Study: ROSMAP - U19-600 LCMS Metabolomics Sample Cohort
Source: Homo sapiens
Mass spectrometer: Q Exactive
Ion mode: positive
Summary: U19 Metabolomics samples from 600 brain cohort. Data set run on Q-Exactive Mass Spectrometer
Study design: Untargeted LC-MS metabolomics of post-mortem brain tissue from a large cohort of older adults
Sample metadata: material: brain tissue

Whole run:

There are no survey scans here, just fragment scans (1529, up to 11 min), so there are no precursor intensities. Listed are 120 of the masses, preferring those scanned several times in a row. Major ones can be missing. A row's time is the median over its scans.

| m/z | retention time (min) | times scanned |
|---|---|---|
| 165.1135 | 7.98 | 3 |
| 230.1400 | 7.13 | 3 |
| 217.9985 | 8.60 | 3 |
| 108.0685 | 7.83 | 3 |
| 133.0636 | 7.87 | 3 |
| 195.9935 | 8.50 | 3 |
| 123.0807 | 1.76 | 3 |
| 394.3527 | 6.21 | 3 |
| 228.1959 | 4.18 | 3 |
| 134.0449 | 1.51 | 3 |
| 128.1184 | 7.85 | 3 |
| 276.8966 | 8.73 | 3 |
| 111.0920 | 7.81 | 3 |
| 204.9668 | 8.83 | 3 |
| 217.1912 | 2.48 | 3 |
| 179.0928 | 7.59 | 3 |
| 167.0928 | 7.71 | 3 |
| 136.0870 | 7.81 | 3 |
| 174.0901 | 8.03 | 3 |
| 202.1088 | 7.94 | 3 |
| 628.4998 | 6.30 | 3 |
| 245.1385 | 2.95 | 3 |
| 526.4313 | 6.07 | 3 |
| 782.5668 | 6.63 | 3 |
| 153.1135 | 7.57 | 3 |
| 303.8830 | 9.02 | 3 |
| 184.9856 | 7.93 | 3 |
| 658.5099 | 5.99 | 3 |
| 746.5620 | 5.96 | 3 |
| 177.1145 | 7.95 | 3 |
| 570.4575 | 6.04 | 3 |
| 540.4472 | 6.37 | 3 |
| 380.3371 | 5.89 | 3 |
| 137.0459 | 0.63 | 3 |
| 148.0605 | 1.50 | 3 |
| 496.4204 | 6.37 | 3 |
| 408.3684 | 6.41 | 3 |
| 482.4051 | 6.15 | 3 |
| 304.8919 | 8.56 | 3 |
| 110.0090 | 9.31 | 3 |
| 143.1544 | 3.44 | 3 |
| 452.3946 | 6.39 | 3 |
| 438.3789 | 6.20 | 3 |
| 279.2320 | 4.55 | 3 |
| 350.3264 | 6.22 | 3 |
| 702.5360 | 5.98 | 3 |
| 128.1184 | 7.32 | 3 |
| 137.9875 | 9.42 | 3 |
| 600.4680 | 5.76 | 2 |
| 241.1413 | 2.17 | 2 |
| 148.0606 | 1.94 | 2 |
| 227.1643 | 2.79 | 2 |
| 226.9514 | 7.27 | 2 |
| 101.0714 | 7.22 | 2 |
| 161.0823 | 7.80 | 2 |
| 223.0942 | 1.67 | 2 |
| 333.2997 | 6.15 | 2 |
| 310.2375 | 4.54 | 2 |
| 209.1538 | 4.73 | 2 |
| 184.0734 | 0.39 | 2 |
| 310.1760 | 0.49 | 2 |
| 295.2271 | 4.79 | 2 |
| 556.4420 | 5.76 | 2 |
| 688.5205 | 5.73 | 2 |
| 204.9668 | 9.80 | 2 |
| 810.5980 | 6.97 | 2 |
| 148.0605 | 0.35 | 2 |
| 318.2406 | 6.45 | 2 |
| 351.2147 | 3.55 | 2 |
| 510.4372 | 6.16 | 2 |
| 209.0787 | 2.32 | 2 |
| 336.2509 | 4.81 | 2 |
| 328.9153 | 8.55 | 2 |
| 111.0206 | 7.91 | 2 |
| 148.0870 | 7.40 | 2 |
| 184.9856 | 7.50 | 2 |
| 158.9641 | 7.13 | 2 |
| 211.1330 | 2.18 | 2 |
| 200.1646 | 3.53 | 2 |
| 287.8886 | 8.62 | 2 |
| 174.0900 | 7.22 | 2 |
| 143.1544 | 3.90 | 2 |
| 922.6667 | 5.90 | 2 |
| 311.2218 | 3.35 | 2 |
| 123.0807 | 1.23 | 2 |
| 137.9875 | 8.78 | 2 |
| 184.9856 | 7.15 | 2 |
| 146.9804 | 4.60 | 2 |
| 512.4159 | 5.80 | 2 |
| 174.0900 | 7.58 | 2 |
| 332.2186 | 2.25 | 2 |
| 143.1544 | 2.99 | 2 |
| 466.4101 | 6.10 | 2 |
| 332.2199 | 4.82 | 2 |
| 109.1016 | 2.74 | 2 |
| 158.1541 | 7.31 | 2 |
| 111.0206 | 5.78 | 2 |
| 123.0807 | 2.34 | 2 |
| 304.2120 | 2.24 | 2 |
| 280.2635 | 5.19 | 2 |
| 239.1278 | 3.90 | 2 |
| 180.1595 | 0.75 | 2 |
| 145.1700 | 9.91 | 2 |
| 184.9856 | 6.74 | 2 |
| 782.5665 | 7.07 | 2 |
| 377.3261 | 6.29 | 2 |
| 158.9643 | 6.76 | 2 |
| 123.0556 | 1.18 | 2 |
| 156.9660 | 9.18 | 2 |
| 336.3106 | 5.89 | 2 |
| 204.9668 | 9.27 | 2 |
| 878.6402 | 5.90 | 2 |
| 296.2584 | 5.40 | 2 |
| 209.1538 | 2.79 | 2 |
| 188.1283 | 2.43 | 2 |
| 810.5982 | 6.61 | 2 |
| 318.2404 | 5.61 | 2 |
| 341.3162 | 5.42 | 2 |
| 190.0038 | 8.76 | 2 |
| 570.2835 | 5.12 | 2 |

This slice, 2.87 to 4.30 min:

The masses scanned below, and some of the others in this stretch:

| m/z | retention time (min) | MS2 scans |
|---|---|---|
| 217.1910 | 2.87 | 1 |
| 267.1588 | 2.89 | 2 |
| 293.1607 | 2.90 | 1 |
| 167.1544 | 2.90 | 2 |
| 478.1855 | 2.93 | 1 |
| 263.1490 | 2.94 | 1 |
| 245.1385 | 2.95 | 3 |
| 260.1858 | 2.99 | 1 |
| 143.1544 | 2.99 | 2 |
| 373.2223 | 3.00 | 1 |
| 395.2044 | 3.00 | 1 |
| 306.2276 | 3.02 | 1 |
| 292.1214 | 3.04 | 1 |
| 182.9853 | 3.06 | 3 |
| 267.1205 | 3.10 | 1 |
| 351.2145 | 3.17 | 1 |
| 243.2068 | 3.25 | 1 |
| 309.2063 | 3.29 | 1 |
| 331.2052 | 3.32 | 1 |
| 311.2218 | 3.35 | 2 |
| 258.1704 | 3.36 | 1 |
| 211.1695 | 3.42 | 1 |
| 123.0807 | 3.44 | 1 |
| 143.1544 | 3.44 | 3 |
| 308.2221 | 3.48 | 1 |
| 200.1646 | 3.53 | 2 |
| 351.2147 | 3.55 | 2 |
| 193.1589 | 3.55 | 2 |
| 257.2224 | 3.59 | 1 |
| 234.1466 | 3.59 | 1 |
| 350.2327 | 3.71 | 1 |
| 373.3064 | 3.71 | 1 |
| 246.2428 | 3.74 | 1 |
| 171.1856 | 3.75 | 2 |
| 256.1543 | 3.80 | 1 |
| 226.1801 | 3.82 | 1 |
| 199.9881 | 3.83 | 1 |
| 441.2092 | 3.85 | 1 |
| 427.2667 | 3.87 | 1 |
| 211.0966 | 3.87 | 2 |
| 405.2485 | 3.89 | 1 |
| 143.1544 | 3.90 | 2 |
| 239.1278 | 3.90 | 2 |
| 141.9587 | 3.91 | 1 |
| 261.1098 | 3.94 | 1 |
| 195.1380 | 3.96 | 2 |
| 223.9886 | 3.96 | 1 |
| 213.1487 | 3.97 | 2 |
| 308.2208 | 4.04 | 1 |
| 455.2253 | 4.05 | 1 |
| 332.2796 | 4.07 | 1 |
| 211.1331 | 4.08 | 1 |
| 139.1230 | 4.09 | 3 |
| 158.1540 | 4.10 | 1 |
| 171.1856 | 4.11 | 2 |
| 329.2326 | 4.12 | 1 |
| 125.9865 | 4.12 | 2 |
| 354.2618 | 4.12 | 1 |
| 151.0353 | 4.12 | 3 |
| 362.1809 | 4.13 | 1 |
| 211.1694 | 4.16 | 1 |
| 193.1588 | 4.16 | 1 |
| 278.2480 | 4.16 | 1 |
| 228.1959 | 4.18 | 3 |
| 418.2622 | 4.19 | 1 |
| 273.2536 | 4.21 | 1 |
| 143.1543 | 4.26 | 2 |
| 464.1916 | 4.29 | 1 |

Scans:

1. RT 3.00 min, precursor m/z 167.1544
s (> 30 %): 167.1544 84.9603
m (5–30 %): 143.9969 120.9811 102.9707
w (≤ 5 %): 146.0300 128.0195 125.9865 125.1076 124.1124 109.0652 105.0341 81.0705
Best ion formula, uncertain: C10H19N2+. The call may need more than this one scan. Some main peaks are unassigned, so the spectrum may be mixed.

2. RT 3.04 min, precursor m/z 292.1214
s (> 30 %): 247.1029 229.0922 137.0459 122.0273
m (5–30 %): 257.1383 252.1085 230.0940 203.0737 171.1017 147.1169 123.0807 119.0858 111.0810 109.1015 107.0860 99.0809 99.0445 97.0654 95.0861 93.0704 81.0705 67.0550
Best ion formula, uncertain: C12H22NO5S+.

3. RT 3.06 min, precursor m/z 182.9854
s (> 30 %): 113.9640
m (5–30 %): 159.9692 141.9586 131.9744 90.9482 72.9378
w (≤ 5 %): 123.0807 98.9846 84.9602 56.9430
Likely inorganic or metal-containing ion.

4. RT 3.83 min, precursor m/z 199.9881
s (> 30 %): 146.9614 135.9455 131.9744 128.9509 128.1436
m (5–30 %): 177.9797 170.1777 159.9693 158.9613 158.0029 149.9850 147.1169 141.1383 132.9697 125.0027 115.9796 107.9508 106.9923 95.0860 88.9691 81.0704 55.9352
Likely inorganic or metal-containing ion.

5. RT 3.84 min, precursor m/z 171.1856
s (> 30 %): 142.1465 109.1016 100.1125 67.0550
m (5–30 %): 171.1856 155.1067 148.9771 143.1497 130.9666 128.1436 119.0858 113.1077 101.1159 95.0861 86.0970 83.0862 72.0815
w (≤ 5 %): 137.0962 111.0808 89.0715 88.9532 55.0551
Likely formula C10H22N2 ([M+H]+, ion C10H23N2+).
Peak formulas, by exact mass: m/z 171.1856 precursor | m/z 128.1436 C8H18N+ loss of C2H5N | m/z 113.1077 C6H13N2+ loss of C4H10 | m/z 100.1125 C6H14N+ loss of C4H9N | m/z 86.0970 C5H12N+ loss of C5H11N | m/z 83.0862 C6H11+ loss of C4H12N2 | m/z 72.0815 C4H10N+ loss of C6H13N | m/z 67.0550 C5H7+ | m/z 55.0551 C4H7+ loss of C6H16N2

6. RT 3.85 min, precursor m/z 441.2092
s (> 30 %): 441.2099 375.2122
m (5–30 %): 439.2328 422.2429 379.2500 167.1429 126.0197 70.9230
The ion is C20H34NaO9+. Another ion of the same compound would help confirm this.

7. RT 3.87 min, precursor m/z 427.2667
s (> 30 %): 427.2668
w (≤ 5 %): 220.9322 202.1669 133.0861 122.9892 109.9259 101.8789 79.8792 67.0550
The ion is C21H40NaO7+. Another ion of the same compound would help confirm this.

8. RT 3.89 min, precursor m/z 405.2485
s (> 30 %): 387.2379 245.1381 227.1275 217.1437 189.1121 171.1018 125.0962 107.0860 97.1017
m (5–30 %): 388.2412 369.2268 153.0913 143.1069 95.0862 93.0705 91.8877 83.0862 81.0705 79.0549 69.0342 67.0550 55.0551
Best ion formula, uncertain: C20H37O8+.
Peak formulas, by exact mass: m/z 387.2379 C20H35O7+ loss of H2O | m/z 245.1381 C12H21O5+ loss of C8H16O3 | m/z 227.1275 C12H19O4+ loss of C8H18O4 | m/z 217.1437 C11H21O4+ loss of C9H16O4 | m/z 189.1121 C9H17O4+ | m/z 171.1018 C9H15O3+ | m/z 153.0913 C9H13O2+ | m/z 143.1069 C8H15O2+ | m/z 125.0962 C8H13O+ | m/z 107.0860 C8H11+ | m/z 97.1017 C7H13+ | m/z 95.0862 C7H11+ | m/z 93.0705 C7H9+ | m/z 83.0862 C6H11+ | m/z 81.0705 C6H9+ | m/z 79.0549 C6H7+ | m/z 69.0342 C4H5O+ | m/z 67.0550 C5H7+ | m/z 55.0551 C4H7+

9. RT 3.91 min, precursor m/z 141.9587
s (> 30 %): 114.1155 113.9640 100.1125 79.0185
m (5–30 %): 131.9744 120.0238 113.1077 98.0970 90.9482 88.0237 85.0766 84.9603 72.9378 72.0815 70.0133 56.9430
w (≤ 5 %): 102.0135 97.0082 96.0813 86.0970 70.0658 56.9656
Likely iron adduct ion: FeC3H4NO2+. A better scan would help confirm this.

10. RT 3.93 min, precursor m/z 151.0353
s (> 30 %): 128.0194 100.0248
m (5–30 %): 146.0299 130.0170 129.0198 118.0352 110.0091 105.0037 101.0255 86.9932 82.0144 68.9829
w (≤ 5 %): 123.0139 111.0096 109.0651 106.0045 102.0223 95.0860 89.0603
Likely magnesium adduct ion: MgC5H7N2O2+.

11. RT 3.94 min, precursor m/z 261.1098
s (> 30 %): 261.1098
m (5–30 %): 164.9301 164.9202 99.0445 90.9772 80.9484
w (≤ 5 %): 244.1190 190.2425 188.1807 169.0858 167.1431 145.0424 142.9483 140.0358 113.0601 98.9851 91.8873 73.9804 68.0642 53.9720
The ion is C13H18NaO4+. Another ion of the same compound would help confirm this.

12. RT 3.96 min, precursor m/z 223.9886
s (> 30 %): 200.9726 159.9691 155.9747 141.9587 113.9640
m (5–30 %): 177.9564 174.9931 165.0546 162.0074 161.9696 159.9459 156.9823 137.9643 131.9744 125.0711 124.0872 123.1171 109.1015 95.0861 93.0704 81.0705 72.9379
Likely inorganic or metal-containing ion.

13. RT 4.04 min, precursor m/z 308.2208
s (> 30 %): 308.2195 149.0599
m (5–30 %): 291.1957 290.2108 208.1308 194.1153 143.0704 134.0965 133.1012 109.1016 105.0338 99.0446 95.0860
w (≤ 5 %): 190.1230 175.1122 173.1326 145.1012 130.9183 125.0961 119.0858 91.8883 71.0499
Best ion formula, uncertain: C16H31NNaO3+. A better scan would help confirm this.
Peak formulas, by exact mass: m/z 308.2195 precursor | m/z 290.2108 C16H29NNaO2+ loss of H2O | m/z 208.1308 C10H19NNaO2+ loss of C6H12O | m/z 194.1153 C9H17NNaO2+ loss of C7H14O | m/z 173.1326 C13H17+ | m/z 145.1012 C11H13+ | m/z 143.0704 C7H11O3+ loss of C9H20NNa | m/z 134.0965 C9H12N+ | m/z 133.1012 C10H13+ | m/z 125.0961 C8H13O+ loss of C8H18NNaO2 | m/z 119.0858 C9H11+ | m/z 109.1016 C8H13+ loss of C8H18NNaO3 | m/z 105.0338 C7H5O+ | m/z 99.0446 C5H7O2+ | m/z 95.0860 C7H11+ | m/z 71.0499 C4H7O+
Candidates for C16H31NO3 [M+Na]+, with the chance of each: Gly-C14:0, CCCCCCCCCCCCCC(=O)NCC(=O)O, p=0.24 | other, p=0.76

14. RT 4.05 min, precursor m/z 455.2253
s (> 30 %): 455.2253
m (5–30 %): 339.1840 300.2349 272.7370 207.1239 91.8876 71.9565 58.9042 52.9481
The ion is C21H36NaO9+. A better scan would help confirm this.

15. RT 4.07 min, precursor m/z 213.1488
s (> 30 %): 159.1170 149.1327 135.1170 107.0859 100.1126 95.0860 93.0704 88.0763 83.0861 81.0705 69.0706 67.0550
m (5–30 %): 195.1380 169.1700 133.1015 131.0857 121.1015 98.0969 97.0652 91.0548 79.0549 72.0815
Likely formula C12H20O3 ([M+H]+, ion C12H21O3+).
Peak formulas, by exact mass: m/z 195.1380 C12H19O2+ loss of H2O | m/z 159.1170 C12H15+ loss of 3 H2O | m/z 149.1327 C11H17+ loss of CH2O2 + H2O | m/z 135.1170 C10H15+ loss of C2H6O3 | m/z 133.1015 C10H13+ | m/z 131.0857 C10H11+ | m/z 121.1015 C9H13+ loss of C3H8O3 | m/z 107.0859 C8H11+ loss of C4H10O3 | m/z 97.0652 C6H9O+ loss of C6H12O2 | m/z 95.0860 C7H11+ loss of C5H10O3 | m/z 93.0704 C7H9+ loss of C5H12O3 | m/z 91.0548 C7H7+ | m/z 83.0861 C6H11+ loss of C6H10O3 | m/z 81.0705 C6H9+ loss of C6H12O3 | m/z 79.0549 C6H7+ loss of C6H14O3 | m/z 69.0706 C5H9+ loss of C7H12O3 | m/z 67.0550 C5H7+ loss of C7H14O3

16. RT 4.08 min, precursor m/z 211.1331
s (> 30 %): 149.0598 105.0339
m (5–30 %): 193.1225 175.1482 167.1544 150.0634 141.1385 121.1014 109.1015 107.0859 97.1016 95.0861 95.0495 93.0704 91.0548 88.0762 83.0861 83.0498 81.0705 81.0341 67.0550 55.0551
The ion is C12H19O3+. A better scan would help confirm this.
Peak formulas, by exact mass: m/z 193.1225 C12H17O2+ loss of H2O | m/z 149.0598 C9H9O2+ | m/z 121.1014 C9H13+ loss of C3H6O3 | m/z 109.1015 C8H13+ loss of C4H6O3 | m/z 107.0859 C8H11+ loss of C4H8O3 | m/z 105.0339 C7H5O+ | m/z 97.1016 C7H13+ loss of C5H6O3 | m/z 95.0861 C7H11+ loss of C5H8O3 | m/z 95.0495 C6H7O+ loss of C6H12O2 | m/z 93.0704 C7H9+ loss of C5H10O3 | m/z 91.0548 C7H7+ loss of C5H12O3 | m/z 83.0861 C6H11+ loss of C6H8O3 | m/z 83.0498 C5H7O+ loss of C7H12O2 | m/z 81.0705 C6H9+ loss of C6H10O3 | m/z 81.0341 C5H5O+ loss of C7H14O2 | m/z 67.0550 C5H7+ loss of C7H12O3 | m/z 55.0551 C4H7+ loss of C8H12O3

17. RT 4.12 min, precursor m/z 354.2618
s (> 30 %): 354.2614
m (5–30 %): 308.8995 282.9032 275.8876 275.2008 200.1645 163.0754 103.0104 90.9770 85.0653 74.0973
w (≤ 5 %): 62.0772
Best ion formula, uncertain: C18H37NNaO4+. Another ion of the same compound would help confirm this.

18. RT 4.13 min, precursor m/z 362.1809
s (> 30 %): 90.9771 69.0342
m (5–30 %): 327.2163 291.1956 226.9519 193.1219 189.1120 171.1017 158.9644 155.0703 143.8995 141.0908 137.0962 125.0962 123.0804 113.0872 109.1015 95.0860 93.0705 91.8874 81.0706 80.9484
Likely formula C16H24O8 ([M+NH4]+, ion C16H28NO8+).
Peak formulas, by exact mass: m/z 193.1219 C12H17O2+ loss of C4H11NO6 | m/z 189.1120 C9H17O4+ loss of C7H11NO4 | m/z 171.1017 C9H15O3+ loss of C7H13NO5 | m/z 155.0703 C8H11O3+ | m/z 141.0908 C8H13O2+ | m/z 137.0962 C9H13O+ | m/z 125.0962 C8H13O+ | m/z 123.0804 C8H11O+ | m/z 109.1015 C8H13+ | m/z 95.0860 C7H11+ | m/z 93.0705 C7H9+ | m/z 81.0706 C6H9+ | m/z 69.0342 C4H5O+

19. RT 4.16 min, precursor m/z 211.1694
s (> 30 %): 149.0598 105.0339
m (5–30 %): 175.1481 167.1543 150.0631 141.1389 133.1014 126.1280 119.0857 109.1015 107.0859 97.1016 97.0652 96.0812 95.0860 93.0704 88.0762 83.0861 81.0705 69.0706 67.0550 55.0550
Likely formula C13H22O2 ([M+H]+, ion C13H23O2+).

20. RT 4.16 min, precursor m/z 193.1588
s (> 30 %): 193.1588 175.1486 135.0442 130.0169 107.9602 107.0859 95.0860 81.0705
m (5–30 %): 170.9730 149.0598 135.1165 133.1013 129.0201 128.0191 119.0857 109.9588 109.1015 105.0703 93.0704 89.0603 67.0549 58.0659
Elutes with scan 19, and together they fit one molecule, C13H22O2, as [M+H]+ there and [M+H-H2O]+ here. The ion is then C13H21O+.

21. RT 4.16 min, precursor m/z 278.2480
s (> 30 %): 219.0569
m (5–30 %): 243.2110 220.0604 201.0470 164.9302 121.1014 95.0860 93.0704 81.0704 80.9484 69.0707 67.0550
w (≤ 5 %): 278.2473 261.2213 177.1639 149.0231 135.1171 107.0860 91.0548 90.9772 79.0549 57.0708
Best ion formula, uncertain: C18H32NO+. A better scan would help confirm this. Some main peaks are unassigned, so the spectrum may be mixed.

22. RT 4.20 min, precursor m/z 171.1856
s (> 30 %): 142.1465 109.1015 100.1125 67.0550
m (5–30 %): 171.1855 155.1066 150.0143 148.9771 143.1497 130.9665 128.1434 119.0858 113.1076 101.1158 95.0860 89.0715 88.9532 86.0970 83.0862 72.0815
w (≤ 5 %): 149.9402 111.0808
Likely formula C10H22N2 ([M+H]+, ion C10H23N2+).
Peak formulas, by exact mass: m/z 171.1855 precursor | m/z 128.1434 C8H18N+ loss of C2H5N | m/z 113.1076 C6H13N2+ loss of C4H10 | m/z 100.1125 C6H14N+ loss of C4H9N | m/z 86.0970 C5H12N+ loss of C5H11N | m/z 83.0862 C6H11+ loss of C4H12N2 | m/z 72.0815 C4H10N+ loss of C6H13N | m/z 67.0550 C5H7+

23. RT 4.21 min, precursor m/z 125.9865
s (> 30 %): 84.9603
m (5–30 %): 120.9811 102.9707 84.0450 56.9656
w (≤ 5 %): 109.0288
Likely calcium adduct ion: CaC3H4NO2+.

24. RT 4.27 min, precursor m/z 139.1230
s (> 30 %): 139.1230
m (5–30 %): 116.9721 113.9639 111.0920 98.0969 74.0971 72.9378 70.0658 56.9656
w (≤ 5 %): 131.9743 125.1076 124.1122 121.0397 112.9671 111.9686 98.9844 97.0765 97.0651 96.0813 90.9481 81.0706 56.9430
Best ion formula, uncertain: C8H15N2+. The call may need more than this one scan.
Peak formulas, by exact mass: m/z 139.1230 precursor | m/z 125.1076 C7H13N2+ loss of CH2 | m/z 111.0920 C6H11N2+ loss of C2H4 | m/z 98.0969 C6H12N+ loss of C2H3N | m/z 97.0765 C5H9N2+ loss of C3H6 | m/z 96.0813 C6H10N+ loss of C2H5N | m/z 81.0706 C6H9+ loss of C2H6N2 | m/z 74.0971 C4H12N+ loss of C4H3N | m/z 70.0658 C4H8N+ loss of C4H7N

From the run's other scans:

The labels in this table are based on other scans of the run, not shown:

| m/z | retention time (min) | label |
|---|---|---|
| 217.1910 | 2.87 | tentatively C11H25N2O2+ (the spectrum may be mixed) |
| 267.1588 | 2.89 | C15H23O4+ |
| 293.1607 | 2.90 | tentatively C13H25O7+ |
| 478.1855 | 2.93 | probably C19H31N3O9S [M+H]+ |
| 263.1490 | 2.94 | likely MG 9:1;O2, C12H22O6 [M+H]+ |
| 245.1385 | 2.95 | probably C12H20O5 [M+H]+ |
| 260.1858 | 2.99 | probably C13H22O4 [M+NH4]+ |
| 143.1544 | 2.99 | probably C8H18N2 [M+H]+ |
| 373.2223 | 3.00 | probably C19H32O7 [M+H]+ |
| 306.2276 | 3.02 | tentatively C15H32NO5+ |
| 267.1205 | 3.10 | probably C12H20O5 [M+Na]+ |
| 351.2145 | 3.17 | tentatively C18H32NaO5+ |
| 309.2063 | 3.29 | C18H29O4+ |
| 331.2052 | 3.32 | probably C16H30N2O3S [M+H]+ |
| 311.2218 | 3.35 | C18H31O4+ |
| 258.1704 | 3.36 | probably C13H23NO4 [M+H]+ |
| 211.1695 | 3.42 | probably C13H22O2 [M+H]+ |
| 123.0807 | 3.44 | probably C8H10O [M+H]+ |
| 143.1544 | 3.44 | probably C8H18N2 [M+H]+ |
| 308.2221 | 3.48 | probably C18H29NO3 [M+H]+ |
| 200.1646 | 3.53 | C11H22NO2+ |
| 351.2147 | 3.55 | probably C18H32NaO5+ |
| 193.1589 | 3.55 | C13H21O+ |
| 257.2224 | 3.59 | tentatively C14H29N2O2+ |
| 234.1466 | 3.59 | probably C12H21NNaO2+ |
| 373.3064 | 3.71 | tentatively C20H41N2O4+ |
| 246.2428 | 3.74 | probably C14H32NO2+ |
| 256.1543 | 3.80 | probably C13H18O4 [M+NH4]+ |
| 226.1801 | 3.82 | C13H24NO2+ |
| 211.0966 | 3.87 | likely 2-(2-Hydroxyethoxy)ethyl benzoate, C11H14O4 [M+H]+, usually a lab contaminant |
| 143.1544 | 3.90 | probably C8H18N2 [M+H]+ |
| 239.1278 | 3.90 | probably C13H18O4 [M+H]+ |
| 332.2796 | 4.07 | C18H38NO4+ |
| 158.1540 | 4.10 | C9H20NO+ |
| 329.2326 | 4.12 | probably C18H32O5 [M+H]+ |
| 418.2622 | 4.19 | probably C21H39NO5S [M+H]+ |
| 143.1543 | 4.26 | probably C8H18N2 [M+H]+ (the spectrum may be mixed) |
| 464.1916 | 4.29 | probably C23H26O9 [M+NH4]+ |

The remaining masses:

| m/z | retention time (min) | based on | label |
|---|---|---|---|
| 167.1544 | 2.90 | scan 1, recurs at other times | tentatively C10H19N2+ (the spectrum may be mixed) (perhaps background, or a peak's tail) |
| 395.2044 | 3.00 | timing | probably [M+Na]+ of the molecule that gives 373.2223 (C19H32O7) |
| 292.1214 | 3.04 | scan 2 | tentatively C12H22NO5S+ |
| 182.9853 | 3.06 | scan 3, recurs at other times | probably an inorganic or metal-containing ion (perhaps background, or a peak's tail) |
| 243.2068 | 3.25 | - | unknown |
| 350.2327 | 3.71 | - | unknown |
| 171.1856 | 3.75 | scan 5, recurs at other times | probably C10H22N2 [M+H]+ (perhaps background, or a peak's tail) |
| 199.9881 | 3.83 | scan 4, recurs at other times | probably an inorganic or metal-containing ion (perhaps background, or a peak's tail) |
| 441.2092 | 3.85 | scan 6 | probably C20H34NaO9+ |
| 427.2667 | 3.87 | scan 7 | probably C21H40NaO7+ |
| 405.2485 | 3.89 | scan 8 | tentatively C20H37O8+ |
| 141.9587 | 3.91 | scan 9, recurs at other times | probably an iron adduct ion (perhaps background, or a peak's tail) |
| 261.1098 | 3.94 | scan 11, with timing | probably [M+Na]+ of the molecule that gives 239.1278 (C13H18O4) |
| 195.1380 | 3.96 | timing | probably [M+H-H2O]+ of the molecule that gives 213.1487 (C12H20O3) |
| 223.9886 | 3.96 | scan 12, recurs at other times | probably an inorganic or metal-containing ion (perhaps background, or a peak's tail) |
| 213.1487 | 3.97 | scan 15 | probably C12H20O3 [M+H]+ |
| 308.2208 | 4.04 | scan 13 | tentatively C16H31NNaO3+ |
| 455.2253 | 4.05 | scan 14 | probably C21H36NaO9+ |
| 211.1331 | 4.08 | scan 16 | probably C12H19O3+ |
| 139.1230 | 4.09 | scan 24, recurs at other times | tentatively C8H15N2+ (perhaps background, or a peak's tail) |
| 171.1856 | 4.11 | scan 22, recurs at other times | probably C10H22N2 [M+H]+ (perhaps background, or a peak's tail) |
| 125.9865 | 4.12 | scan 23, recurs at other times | probably a calcium adduct ion (perhaps background, or a peak's tail) |
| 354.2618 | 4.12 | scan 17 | tentatively C18H37NNaO4+ |
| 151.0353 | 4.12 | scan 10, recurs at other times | probably a magnesium adduct ion (perhaps background, or a peak's tail) |
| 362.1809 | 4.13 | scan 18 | probably C16H24O8 [M+NH4]+ |
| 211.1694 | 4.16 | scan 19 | probably C13H22O2 [M+H]+ |
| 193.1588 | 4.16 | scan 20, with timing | probably [M+H-H2O]+ of the molecule that gives 211.1694 (C13H22O2) |
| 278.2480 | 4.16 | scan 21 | tentatively C18H32NO+ (the spectrum may be mixed) |
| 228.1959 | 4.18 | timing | probably [M+NH4]+ of the molecule that gives 211.1694 (C13H22O2) |
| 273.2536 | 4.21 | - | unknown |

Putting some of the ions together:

- At 3.00 min, 2 masses probably come from one molecule, C19H32O7: 373.2223 [M+H]+ and 395.2044 [M+Na]+.
- At 3.90 min, 2 masses probably come from one molecule, C13H18O4: 239.1278 [M+H]+ and 261.1098 [M+Na]+.
- At 3.97 min, 2 masses probably come from one molecule, C12H20O3: 213.1487 [M+H]+ and 195.1380 [M+H-H2O]+.
- At 4.16 min, 3 masses probably come from one molecule, C13H22O2: 211.1694 [M+H]+, 228.1959 [M+NH4]+ and 193.1588 [M+H-H2O]+.